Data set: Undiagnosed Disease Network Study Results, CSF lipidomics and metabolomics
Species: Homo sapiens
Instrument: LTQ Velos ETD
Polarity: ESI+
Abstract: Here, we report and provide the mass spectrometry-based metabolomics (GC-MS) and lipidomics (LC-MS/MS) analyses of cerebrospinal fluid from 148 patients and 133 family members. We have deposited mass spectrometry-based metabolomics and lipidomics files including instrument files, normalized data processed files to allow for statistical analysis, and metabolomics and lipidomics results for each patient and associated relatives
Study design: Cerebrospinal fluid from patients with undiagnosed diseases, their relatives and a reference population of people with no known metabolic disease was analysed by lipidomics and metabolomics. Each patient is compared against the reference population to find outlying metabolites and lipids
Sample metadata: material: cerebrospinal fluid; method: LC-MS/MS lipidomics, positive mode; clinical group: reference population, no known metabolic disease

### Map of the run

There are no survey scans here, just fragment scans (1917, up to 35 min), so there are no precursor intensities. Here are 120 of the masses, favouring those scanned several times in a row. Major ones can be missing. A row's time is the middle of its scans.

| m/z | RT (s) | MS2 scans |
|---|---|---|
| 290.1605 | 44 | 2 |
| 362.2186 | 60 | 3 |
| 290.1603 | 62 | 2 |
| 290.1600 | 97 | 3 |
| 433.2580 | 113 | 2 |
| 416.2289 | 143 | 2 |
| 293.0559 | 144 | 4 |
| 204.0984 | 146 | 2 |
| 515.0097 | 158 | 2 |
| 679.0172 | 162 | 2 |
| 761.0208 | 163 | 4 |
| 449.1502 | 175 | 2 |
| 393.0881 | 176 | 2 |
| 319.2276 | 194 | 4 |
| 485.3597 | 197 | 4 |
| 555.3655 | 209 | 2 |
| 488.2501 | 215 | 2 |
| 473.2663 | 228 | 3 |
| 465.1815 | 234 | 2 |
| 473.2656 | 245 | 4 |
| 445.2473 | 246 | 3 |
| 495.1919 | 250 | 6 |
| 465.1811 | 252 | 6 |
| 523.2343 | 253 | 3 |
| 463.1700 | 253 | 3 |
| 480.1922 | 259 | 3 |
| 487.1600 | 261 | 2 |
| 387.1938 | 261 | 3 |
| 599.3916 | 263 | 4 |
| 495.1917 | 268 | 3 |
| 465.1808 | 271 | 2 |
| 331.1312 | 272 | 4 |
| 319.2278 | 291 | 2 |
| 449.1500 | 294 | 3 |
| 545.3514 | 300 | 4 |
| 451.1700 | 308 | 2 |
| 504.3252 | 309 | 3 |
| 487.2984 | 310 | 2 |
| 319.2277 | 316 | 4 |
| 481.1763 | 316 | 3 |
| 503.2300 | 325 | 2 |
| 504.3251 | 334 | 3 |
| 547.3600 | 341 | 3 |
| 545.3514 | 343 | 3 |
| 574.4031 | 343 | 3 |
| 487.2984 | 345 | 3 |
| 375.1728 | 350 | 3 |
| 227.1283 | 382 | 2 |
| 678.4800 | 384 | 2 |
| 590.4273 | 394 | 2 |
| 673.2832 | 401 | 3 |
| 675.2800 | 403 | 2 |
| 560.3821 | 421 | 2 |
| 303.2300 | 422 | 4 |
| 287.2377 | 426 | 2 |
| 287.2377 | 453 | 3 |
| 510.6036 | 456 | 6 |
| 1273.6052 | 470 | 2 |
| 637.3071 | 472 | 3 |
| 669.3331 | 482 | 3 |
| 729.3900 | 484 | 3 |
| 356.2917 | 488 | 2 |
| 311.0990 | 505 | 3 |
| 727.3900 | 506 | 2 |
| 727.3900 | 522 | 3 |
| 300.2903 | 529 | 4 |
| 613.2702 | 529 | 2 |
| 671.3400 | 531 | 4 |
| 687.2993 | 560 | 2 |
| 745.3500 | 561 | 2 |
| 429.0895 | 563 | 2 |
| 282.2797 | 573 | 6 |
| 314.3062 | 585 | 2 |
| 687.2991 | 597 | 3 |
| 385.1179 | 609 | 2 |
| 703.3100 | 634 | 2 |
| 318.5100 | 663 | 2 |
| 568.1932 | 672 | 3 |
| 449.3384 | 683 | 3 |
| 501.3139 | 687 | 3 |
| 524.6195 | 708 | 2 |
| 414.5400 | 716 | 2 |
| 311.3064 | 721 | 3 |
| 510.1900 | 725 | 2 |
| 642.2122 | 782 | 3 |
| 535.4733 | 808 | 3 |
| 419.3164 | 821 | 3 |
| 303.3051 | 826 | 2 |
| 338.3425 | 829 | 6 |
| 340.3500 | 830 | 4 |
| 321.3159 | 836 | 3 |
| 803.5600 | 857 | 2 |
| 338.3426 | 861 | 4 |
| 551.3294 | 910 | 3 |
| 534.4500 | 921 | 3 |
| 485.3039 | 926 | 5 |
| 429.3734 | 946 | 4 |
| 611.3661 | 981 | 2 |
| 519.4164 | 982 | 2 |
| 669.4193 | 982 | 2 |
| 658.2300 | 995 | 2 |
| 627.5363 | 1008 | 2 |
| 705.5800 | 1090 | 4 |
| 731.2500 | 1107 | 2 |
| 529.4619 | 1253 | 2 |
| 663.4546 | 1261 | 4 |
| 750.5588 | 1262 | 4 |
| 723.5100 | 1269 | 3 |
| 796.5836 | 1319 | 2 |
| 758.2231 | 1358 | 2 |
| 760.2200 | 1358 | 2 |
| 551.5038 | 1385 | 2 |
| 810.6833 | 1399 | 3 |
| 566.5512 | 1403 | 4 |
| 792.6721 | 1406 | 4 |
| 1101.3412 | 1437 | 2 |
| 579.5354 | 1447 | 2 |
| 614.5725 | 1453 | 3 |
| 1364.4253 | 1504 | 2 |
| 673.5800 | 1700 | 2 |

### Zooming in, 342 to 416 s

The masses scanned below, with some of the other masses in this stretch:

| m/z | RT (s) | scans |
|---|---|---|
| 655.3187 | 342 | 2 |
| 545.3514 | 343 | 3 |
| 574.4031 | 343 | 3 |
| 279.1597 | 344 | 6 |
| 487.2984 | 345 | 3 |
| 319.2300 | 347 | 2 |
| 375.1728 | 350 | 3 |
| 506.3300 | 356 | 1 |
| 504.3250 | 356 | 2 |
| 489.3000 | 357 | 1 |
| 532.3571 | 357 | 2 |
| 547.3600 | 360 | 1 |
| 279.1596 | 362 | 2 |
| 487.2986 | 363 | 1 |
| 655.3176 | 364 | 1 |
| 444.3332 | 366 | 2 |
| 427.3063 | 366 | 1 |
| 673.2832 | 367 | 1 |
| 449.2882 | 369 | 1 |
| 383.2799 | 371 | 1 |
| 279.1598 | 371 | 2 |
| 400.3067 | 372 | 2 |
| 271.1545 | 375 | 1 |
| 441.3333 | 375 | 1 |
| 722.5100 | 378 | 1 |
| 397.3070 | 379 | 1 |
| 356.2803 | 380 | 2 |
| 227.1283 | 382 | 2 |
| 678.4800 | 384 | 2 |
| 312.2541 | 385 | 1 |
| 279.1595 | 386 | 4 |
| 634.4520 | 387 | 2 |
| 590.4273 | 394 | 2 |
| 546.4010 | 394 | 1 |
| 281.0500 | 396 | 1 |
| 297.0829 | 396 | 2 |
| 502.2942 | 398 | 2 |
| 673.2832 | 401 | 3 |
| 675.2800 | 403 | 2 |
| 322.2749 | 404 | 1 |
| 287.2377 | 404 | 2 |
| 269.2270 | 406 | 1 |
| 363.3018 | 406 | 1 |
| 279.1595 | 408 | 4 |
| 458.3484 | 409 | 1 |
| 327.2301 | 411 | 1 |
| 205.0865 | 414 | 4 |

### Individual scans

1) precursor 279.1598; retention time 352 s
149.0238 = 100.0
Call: [M+H]+ of C16H22O4; a weak lead is Dibutyl phthalate, CCCCOC(=O)c1ccccc1C(=O)OCCCC or something close to it.
Ranked candidates for C16H22O4 [M+H]+: Dibutyl phthalate, CCCCOC(=O)c1ccccc1C(=O)OCCCC 0.37 | Octyl hydrogen phthalate, CCCCCCCCOC(=O)c1ccccc1C(=O)O 0.05 | Diisobutyl phthalate, CC(C)COC(=O)c1ccccc1C(=O)OCC(C)C 0.05 | none of these 0.53
Peaks: 149.0238 = C8H5O3+ (loss of C8H18O)

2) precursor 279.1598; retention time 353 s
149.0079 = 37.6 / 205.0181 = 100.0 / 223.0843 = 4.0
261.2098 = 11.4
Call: Composition C16H23O4+; not identified further. This scan alone may not settle the call. Some main peaks are unassigned, so the spectrum may be mixed.

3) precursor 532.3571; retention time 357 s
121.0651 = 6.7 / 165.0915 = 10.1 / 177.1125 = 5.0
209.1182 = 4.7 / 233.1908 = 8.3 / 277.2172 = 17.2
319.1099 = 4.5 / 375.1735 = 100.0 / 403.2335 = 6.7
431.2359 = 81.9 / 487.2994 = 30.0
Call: Candidate ion formulas, none certain: C30H50N3O3S+ 0.23. Neutral losses: C2H7N to 487.2994. Low-mass fragments fit 165.0915 C10H13O2+, 121.0651 C8H9O+.

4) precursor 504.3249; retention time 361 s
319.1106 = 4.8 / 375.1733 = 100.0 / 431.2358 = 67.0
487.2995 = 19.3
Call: Best ion formula, uncertain: C29H47NO4P+.
Ranked candidates for C29H43O4P [M+NH4]+: CC(C)(C)c1cc2c(c(C(C)(C)C)c1)OP(=O)(O)Oc1c(cc(C(C)(C)C)cc1C(C)(C)C)C2 0.47 | none of these 0.53
Peaks: 319.1106 = C17H20O4P+ (loss of C12H27N) | 375.1733 = C21H28O4P+ (loss of C8H19N) | 431.2358 = C25H36O4P+ (loss of C4H11N) | 487.2995 = C29H44O4P+ (loss of NH3)

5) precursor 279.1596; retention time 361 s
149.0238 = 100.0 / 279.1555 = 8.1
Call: Likely Dibutyl phthalate, CCCCOC(=O)c1ccccc1C(=O)OCCCC or a close isomer (C16H22O4, [M+H]+). This scan alone may not settle the call.
Peaks: 149.0238 = C8H5O3+ (loss of C8H18O)

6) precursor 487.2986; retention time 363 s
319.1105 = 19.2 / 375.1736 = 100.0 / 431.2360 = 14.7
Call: [M+H]+ of C29H43O4P; best candidate, uncertain: CC(C)(C)c1cc2c(c(C(C)(C)C)c1)OP(=O)(O)Oc1c(cc(C(C)(C)C)cc1C(C)(C)C)C2. Likely class: Organic phosphoric acids and derivatives.
Ranked candidates for C29H43O4P [M+H]+: CC(C)(C)c1cc2c(c(C(C)(C)C)c1)OP(=O)(O)Oc1c(cc(C(C)(C)C)cc1C(C)(C)C)C2 0.54 | CC(C)(C)c1ccc2c(C(C)(C)C)c1Cc1c(C(C)(C)C)ccc(c1C(C)(C)C)OP(=O)(O)O2 0.04 | COP1(=O)Oc2c(cc(C(C)(C)C)cc2C(C)(C)C)-c2cc(C(C)(C)C)cc(C(C)(C)C)c2O1 0.04 | CC(C)(C)c1cc2c(c(C(C)(C)C)c1)Cc1c(cc(C(C)(C)C)cc1C(C)(C)C)OP(=O)(O)O2 0.04 | none of these 0.34
Peaks: 319.1105 = C17H20O4P+ (loss of C12H24) | 375.1736 = C21H28O4P+ (loss of C8H16) | 431.2360 = C25H36O4P+ (loss of C4H8)

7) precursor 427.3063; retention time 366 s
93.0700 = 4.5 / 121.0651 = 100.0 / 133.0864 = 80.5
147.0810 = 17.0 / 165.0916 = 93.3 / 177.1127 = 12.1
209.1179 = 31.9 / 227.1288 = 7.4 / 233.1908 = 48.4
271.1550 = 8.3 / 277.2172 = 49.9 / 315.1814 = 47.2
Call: [M+H]+ of C24H42O6; best candidate, uncertain: CC(C)(C)CC(C)(C)c1ccc(OCCOCCOCCOCCOCCO)cc1.
Ranked candidates for C24H42O6 [M+H]+: CC(C)(C)CC(C)(C)c1ccc(OCCOCCOCCOCCOCCO)cc1 0.69 | CCCCCC(C)(C)c1ccc(OCCOCCOCCOCCOCCO)cc1 0.04 | none of these 0.27
Peaks: 93.0700 = C7H9+ | 121.0651 = C8H9O+ | 147.0810 = C10H11O+ | 165.0916 = C10H13O2+ | 209.1179 = C12H17O3+ | 227.1288 = C12H19O4+ | 233.1908 = C16H25O+ (loss of C8H18O5) | 271.1550 = C14H23O5+ (loss of C10H20O) | 277.2172 = C18H29O2+ (loss of C6H14O4) | 315.1814 = C16H27O6+ (loss of C8H16)

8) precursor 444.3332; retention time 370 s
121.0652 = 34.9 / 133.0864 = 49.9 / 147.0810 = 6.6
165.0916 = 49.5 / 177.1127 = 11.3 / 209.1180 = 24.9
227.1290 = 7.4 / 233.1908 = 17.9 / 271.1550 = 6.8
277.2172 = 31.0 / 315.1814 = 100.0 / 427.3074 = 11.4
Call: Appears at about the same time as scan 7, and the two masses fit one molecule, C24H42O6, as [M+H]+ there and [M+NH4]+ here. [M+NH4]+ of C24H42O6, probably CC(C)(C)CC(C)(C)c1ccc(OCCOCCOCCOCCOCCO)cc1. Likely class: Benzene and substituted derivatives.
Ranked candidates for C24H42O6 [M+NH4]+: CC(C)(C)CC(C)(C)c1ccc(OCCOCCOCCOCCOCCO)cc1 0.71 | CCCCCC(C)(C)c1ccc(OCCOCCOCCOCCOCCO)cc1 0.04 | none of these 0.25
Peaks: 121.0652 = C8H9O+ | 147.0810 = C10H11O+ | 165.0916 = C10H13O2+ | 209.1180 = C12H17O3+ | 227.1290 = C12H19O4+ | 233.1908 = C16H25O+ (*CCOc1ccc(C(C)(C)CC(C)(C)C)cc1) | 271.1550 = C14H23O5+ (loss of C10H23NO) | 315.1814 = C16H27O6+ (*c1ccc(OCCOCCOCCOCCOCCO)cc1) | 427.3074 = C24H43O6+ (loss of NH3)

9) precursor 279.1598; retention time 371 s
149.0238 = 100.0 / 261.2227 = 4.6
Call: [M+H]+ of C16H22O4; a weak lead is Dibutyl phthalate, CCCCOC(=O)c1ccccc1C(=O)OCCCC or something close to it. Likely class: Benzene and substituted derivatives.
Peaks: 149.0238 = C8H5O3+ (loss of C8H18O)

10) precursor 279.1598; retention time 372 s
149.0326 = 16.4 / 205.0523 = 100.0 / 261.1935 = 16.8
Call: Composition C16H23O4+; not identified further. This scan alone may not settle the call. Some main peaks are unassigned, so the spectrum may be mixed.

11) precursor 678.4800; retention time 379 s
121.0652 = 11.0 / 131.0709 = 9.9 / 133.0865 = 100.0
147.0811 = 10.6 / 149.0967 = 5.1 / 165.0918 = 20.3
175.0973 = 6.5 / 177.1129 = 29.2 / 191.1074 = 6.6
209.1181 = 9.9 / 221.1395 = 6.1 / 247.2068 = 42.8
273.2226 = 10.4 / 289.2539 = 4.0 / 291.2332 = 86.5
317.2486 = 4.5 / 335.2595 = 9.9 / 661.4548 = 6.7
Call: [M+NH4]+ of C35H64O11; a weak lead is CCCCCCCCCc1ccc(OCCOCCOCCOCCOCCOCCOCCOCCOCCOCCO)cc1 or something close to it.
Ranked candidates for C35H64O11 [M+NH4]+: CCCCCCCCCc1ccc(OCCOCCOCCOCCOCCOCCOCCOCCOCCOCCO)cc1 0.34 | CC(C)CC(C)CC(C)c1ccc(OCCOCCOCCOCCOCCOCCOCCOCCOCCOCCO)cc1 0.06 | CCC(C)CCC(CC)c1ccc(OCCOCCOCCOCCOCCOCCOCCOCCOCCOCCO)cc1 0.06 | CCCCCCC(C)(C)c1ccc(OCCOCCOCCOCCOCCOCCOCCOCCOCCOCCO)cc1 0.04 | CC(C)CCCCCCc1ccc(OCCOCCOCCOCCOCCOCCOCCOCCOCCOCCO)cc1 0.03 | none of these 0.47
Peaks: 121.0652 = C8H9O+ | 131.0709 = C6H11O3+ | 133.0865 = C6H13O3+ | 147.0811 = C10H11O+ | 149.0967 = C10H13O+ | 165.0918 = C10H13O2+ | 175.0973 = C8H15O4+ | 177.1129 = C8H17O4+ | 191.1074 = C12H15O2+ | 209.1181 = C12H17O3+ | 221.1395 = C10H21O5+ | 247.2068 = C17H27O+ | 273.2226 = C19H29O+ | 289.2539 = C20H33O+ | 291.2332 = C19H31O2+ | 317.2486 = C21H33O2+ | 335.2595 = C21H35O3+ | 661.4548 = C35H65O11+ (loss of NH3)

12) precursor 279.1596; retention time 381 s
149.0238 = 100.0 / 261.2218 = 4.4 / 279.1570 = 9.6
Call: [M+H]+ of C16H22O4; a weak lead is Dibutyl phthalate, CCCCOC(=O)c1ccccc1C(=O)OCCCC or something close to it. Likely class: Benzene and substituted derivatives.
Peaks: 149.0238 = C8H5O3+ (loss of C8H18O) | 279.1570 = C16H23O4+ (precursor)

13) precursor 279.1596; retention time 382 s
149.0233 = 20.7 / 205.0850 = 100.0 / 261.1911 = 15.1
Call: Composition C16H23O4+; not identified further. This scan alone may not settle the call.

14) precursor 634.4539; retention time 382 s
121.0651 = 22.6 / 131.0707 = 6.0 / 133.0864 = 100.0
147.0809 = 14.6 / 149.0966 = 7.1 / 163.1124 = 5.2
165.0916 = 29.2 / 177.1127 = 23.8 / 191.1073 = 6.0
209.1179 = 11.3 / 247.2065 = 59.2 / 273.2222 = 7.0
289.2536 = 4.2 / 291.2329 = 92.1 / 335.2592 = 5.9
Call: [M+NH4]+ of C33H60O10; best candidate, uncertain: Nonoxynol-9, CCCCCCCCCc1ccc(OCCOCCOCCOCCOCCOCCOCCOCCOCCO)cc1.
Ranked candidates for C33H60O10 [M+NH4]+: Nonoxynol-9, CCCCCCCCCc1ccc(OCCOCCOCCOCCOCCOCCOCCOCCOCCO)cc1 0.52 | CCC(C)CCC(CC)c1ccc(OCCOCCOCCOCCOCCOCCOCCOCCOCCO)cc1 0.07 | CCC(C)CC(C)(CC)c1ccc(OCCOCCOCCOCCOCCOCCOCCOCCOCCO)cc1 0.06 | CCCCCCC(C)(C)c1ccc(OCCOCCOCCOCCOCCOCCOCCOCCOCCO)cc1 0.05 | none of these 0.30
Peaks: 121.0651 = C8H9O+ | 131.0707 = C6H11O3+ | 133.0864 = C6H13O3+ | 147.0809 = C10H11O+ | 149.0966 = C10H13O+ | 163.1124 = C11H15O+ | 165.0916 = C10H13O2+ | 177.1127 = C8H17O4+ | 191.1073 = C12H15O2+ | 209.1179 = C12H17O3+ | 247.2065 = C17H27O+ | 273.2222 = C19H29O+ | 289.2536 = C20H33O+ | 291.2329 = C19H31O2+ | 335.2592 = C21H35O3+

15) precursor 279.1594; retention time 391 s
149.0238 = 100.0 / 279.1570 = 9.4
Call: Ion C16H23O4+, likely [M+H]+ of C16H22O4; structure open. This scan alone may not settle the call.
Ranked candidates for C16H22O4 [M+H]+: Dibutyl phthalate, CCCCOC(=O)c1ccccc1C(=O)OCCCC 0.24 | Octyl hydrogen phthalate, CCCCCCCCOC(=O)c1ccccc1C(=O)O 0.05 | Diisobutyl phthalate, CC(C)COC(=O)c1ccccc1C(=O)OCC(C)C 0.04 | none of these 0.67
Peaks: 149.0238 = C8H5O3+ (loss of C8H18O) | 279.1570 = C16H23O4+ (precursor)

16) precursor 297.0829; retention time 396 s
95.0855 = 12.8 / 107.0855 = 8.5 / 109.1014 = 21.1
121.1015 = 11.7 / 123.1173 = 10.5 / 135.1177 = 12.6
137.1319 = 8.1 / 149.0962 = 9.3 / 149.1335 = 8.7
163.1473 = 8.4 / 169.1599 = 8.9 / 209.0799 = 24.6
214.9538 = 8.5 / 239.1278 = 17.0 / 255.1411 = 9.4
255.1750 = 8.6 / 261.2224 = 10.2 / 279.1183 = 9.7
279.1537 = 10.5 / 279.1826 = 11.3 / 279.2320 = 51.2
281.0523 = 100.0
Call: Likely siloxane background ion. This scan alone may not settle the call.

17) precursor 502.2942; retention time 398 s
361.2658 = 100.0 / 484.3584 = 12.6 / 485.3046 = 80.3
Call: Best ion formula, uncertain: C25H45NO7P+.

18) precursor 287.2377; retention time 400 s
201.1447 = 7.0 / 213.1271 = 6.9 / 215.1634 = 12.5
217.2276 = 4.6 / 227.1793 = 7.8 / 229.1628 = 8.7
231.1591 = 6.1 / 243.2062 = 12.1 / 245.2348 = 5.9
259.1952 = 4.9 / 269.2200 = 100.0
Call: Composition C20H31O+; not identified further. This scan alone may not settle the call. Some main peaks are unassigned, so the spectrum may be mixed.

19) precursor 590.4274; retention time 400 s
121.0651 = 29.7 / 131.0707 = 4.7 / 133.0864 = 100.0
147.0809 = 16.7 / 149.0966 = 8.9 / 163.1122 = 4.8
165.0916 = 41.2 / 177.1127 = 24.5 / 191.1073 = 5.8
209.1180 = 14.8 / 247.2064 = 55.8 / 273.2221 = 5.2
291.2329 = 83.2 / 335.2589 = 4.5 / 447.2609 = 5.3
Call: [M+NH4]+ of C31H56O9; a weak lead is CCCCCCCCCc1ccc(OCCOCCOCCOCCOCCOCCOCCOCCO)cc1 or something close to it.
Ranked candidates for C31H56O9 [M+NH4]+: CCCCCCCCCc1ccc(OCCOCCOCCOCCOCCOCCOCCOCCO)cc1 0.32 | CCCCCCC(C)(C)c1ccc(OCCOCCOCCOCCOCCOCCOCCOCCO)cc1 0.06 | CCC(C)CCC(CC)c1ccc(OCCOCCOCCOCCOCCOCCOCCOCCO)cc1 0.04 | CCCCC(CCCC)c1ccc(OCCOCCOCCOCCOCCOCCOCCOCCO)cc1 0.04 | CCCCCC(C)(CC)c1ccc(OCCOCCOCCOCCOCCOCCOCCOCCO)cc1 0.03 | none of these 0.51
Peaks: 121.0651 = C8H9O+ | 131.0707 = C6H11O3+ | 147.0809 = C10H11O+ | 149.0966 = C10H13O+ | 163.1122 = C11H15O+ | 165.0916 = C10H13O2+ | 191.1073 = C12H15O2+ | 209.1180 = C12H17O3+ | 247.2064 = C17H27O+ | 273.2221 = C19H29O+ | 291.2329 = C19H31O2+ | 447.2609 = C22H39O9+ (loss of C9H21N)

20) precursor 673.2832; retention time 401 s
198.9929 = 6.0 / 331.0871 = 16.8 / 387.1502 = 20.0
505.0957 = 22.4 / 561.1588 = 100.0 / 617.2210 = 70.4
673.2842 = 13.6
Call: Candidate ion formulas, none certain: C33H46NaO13+ 0.40. Neutral losses: C4H8 to 617.2210.

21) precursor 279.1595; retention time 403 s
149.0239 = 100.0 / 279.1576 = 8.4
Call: [M+H]+ of C16H22O4; a weak lead is Dibutyl phthalate, CCCCOC(=O)c1ccccc1C(=O)OCCCC or something close to it.
Peaks: 149.0239 = C8H5O3+ (loss of C8H18O) | 279.1576 = C16H23O4+ (precursor)

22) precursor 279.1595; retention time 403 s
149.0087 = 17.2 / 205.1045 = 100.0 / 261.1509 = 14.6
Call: Composition C16H23O4+; not identified further. This scan alone may not settle the call. Some main peaks are unassigned, so the spectrum may be mixed.

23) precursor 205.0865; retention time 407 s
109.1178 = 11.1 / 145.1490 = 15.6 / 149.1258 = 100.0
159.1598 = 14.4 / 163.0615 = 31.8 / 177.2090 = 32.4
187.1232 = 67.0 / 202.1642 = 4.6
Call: Best ion formula, uncertain: C12H13O3+. This scan alone may not settle the call. Some main peaks are unassigned, so the spectrum may be mixed.

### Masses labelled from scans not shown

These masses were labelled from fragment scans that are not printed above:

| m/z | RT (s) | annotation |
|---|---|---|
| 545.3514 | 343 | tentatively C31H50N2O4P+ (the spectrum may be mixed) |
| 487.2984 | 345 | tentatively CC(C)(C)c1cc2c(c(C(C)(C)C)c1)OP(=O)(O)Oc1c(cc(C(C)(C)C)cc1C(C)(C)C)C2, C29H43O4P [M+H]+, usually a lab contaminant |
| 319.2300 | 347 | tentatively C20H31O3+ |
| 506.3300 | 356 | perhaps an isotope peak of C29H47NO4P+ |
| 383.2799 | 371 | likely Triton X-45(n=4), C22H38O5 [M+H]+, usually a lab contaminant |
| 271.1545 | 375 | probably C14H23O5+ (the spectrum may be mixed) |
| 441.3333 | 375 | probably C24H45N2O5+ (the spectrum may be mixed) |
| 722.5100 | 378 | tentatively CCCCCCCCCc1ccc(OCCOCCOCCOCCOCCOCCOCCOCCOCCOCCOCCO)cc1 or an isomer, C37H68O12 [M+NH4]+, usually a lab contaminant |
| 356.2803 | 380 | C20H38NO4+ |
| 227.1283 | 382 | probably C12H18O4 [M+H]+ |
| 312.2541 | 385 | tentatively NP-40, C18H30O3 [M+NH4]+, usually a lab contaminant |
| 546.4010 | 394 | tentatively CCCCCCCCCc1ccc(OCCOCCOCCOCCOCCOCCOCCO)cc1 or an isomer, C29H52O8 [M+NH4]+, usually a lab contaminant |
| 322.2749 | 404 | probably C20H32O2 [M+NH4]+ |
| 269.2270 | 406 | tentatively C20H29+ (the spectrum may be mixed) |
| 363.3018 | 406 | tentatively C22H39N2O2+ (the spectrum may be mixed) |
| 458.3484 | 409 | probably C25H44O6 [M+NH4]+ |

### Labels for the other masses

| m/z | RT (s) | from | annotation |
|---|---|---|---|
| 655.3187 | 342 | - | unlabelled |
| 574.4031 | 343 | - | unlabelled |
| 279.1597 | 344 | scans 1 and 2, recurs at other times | tentatively Dibutyl phthalate or an isomer, C16H22O4 [M+H]+, usually a lab contaminant (perhaps background, or a peak's tail) |
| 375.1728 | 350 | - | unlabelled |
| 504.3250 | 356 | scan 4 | tentatively C29H47NO4P+ |
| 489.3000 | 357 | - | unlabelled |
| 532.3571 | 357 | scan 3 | unlabelled |
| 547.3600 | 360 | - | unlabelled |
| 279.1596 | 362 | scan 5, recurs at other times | likely Dibutyl phthalate or an isomer, C16H22O4 [M+H]+, usually a lab contaminant (perhaps background, or a peak's tail) |
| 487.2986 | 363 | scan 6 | tentatively CC(C)(C)c1cc2c(c(C(C)(C)C)c1)OP(=O)(O)Oc1c(cc(C(C)(C)C)cc1C(C)(C)C)C2, C29H43O4P [M+H]+, usually a lab contaminant |
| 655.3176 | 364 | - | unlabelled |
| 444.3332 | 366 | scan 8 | likely CC(C)(C)CC(C)(C)c1ccc(OCCOCCOCCOCCOCCO)cc1, C24H42O6 [M+NH4]+, usually a lab contaminant |
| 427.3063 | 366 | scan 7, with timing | probably [M+H]+ of the molecule that gives 444.3332 (likely CC(C)(C)CC(C)(C)c1ccc(OCCOCCOCCOCCOCCO)cc1), usually a lab contaminant |
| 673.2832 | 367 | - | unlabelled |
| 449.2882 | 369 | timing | probably [M+Na]+ of the molecule that gives 444.3332 (likely CC(C)(C)CC(C)(C)c1ccc(OCCOCCOCCOCCOCCO)cc1), usually a lab contaminant |
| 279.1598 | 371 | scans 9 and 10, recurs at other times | tentatively Dibutyl phthalate or an isomer, C16H22O4 [M+H]+, usually a lab contaminant (perhaps background, or a peak's tail) |
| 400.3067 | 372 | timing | probably [M+NH4]+ of the molecule that gives 383.2799 (likely Triton X-45(n=4)), usually a lab contaminant |
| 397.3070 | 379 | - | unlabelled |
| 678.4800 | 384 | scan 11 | tentatively CCCCCCCCCc1ccc(OCCOCCOCCOCCOCCOCCOCCOCCOCCOCCO)cc1 or an isomer, C35H64O11 [M+NH4]+, usually a lab contaminant |
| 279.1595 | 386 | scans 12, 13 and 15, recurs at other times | tentatively Dibutyl phthalate or an isomer, C16H22O4 [M+H]+, usually a lab contaminant (perhaps background, or a peak's tail) |
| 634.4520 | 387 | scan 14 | tentatively Nonoxynol-9, C33H60O10 [M+NH4]+, usually a lab contaminant |
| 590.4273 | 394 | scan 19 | tentatively CCCCCCCCCc1ccc(OCCOCCOCCOCCOCCOCCOCCOCCO)cc1 or an isomer, C31H56O9 [M+NH4]+, usually a lab contaminant |
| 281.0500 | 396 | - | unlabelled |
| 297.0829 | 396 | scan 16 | probably a siloxane background ion |
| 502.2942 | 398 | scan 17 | tentatively C25H45NO7P+ |
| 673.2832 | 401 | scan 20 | unlabelled |
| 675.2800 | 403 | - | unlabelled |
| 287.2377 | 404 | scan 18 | probably C20H31O+ (the spectrum may be mixed) |
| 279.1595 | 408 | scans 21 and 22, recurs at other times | tentatively Dibutyl phthalate or an isomer, C16H22O4 [M+H]+, usually a lab contaminant (perhaps background, or a peak's tail) |
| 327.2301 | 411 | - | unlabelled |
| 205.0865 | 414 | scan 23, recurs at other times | tentatively C12H13O3+ (the spectrum may be mixed) (perhaps background, or a peak's tail) |

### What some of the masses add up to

- At 366 s, 3 masses probably come from one molecule, likely CC(C)(C)CC(C)(C)c1ccc(OCCOCCOCCOCCOCCO)cc1 (C24H42O6), usually a lab contaminant: 444.3332 [M+NH4]+, 427.3063 [M+H]+ and 449.2882 [M+Na]+.
- At 371 s, 2 masses probably come from one molecule, likely Triton X-45(n=4) (C22H38O5), usually a lab contaminant: 383.2799 [M+H]+ and 400.3067 [M+NH4]+.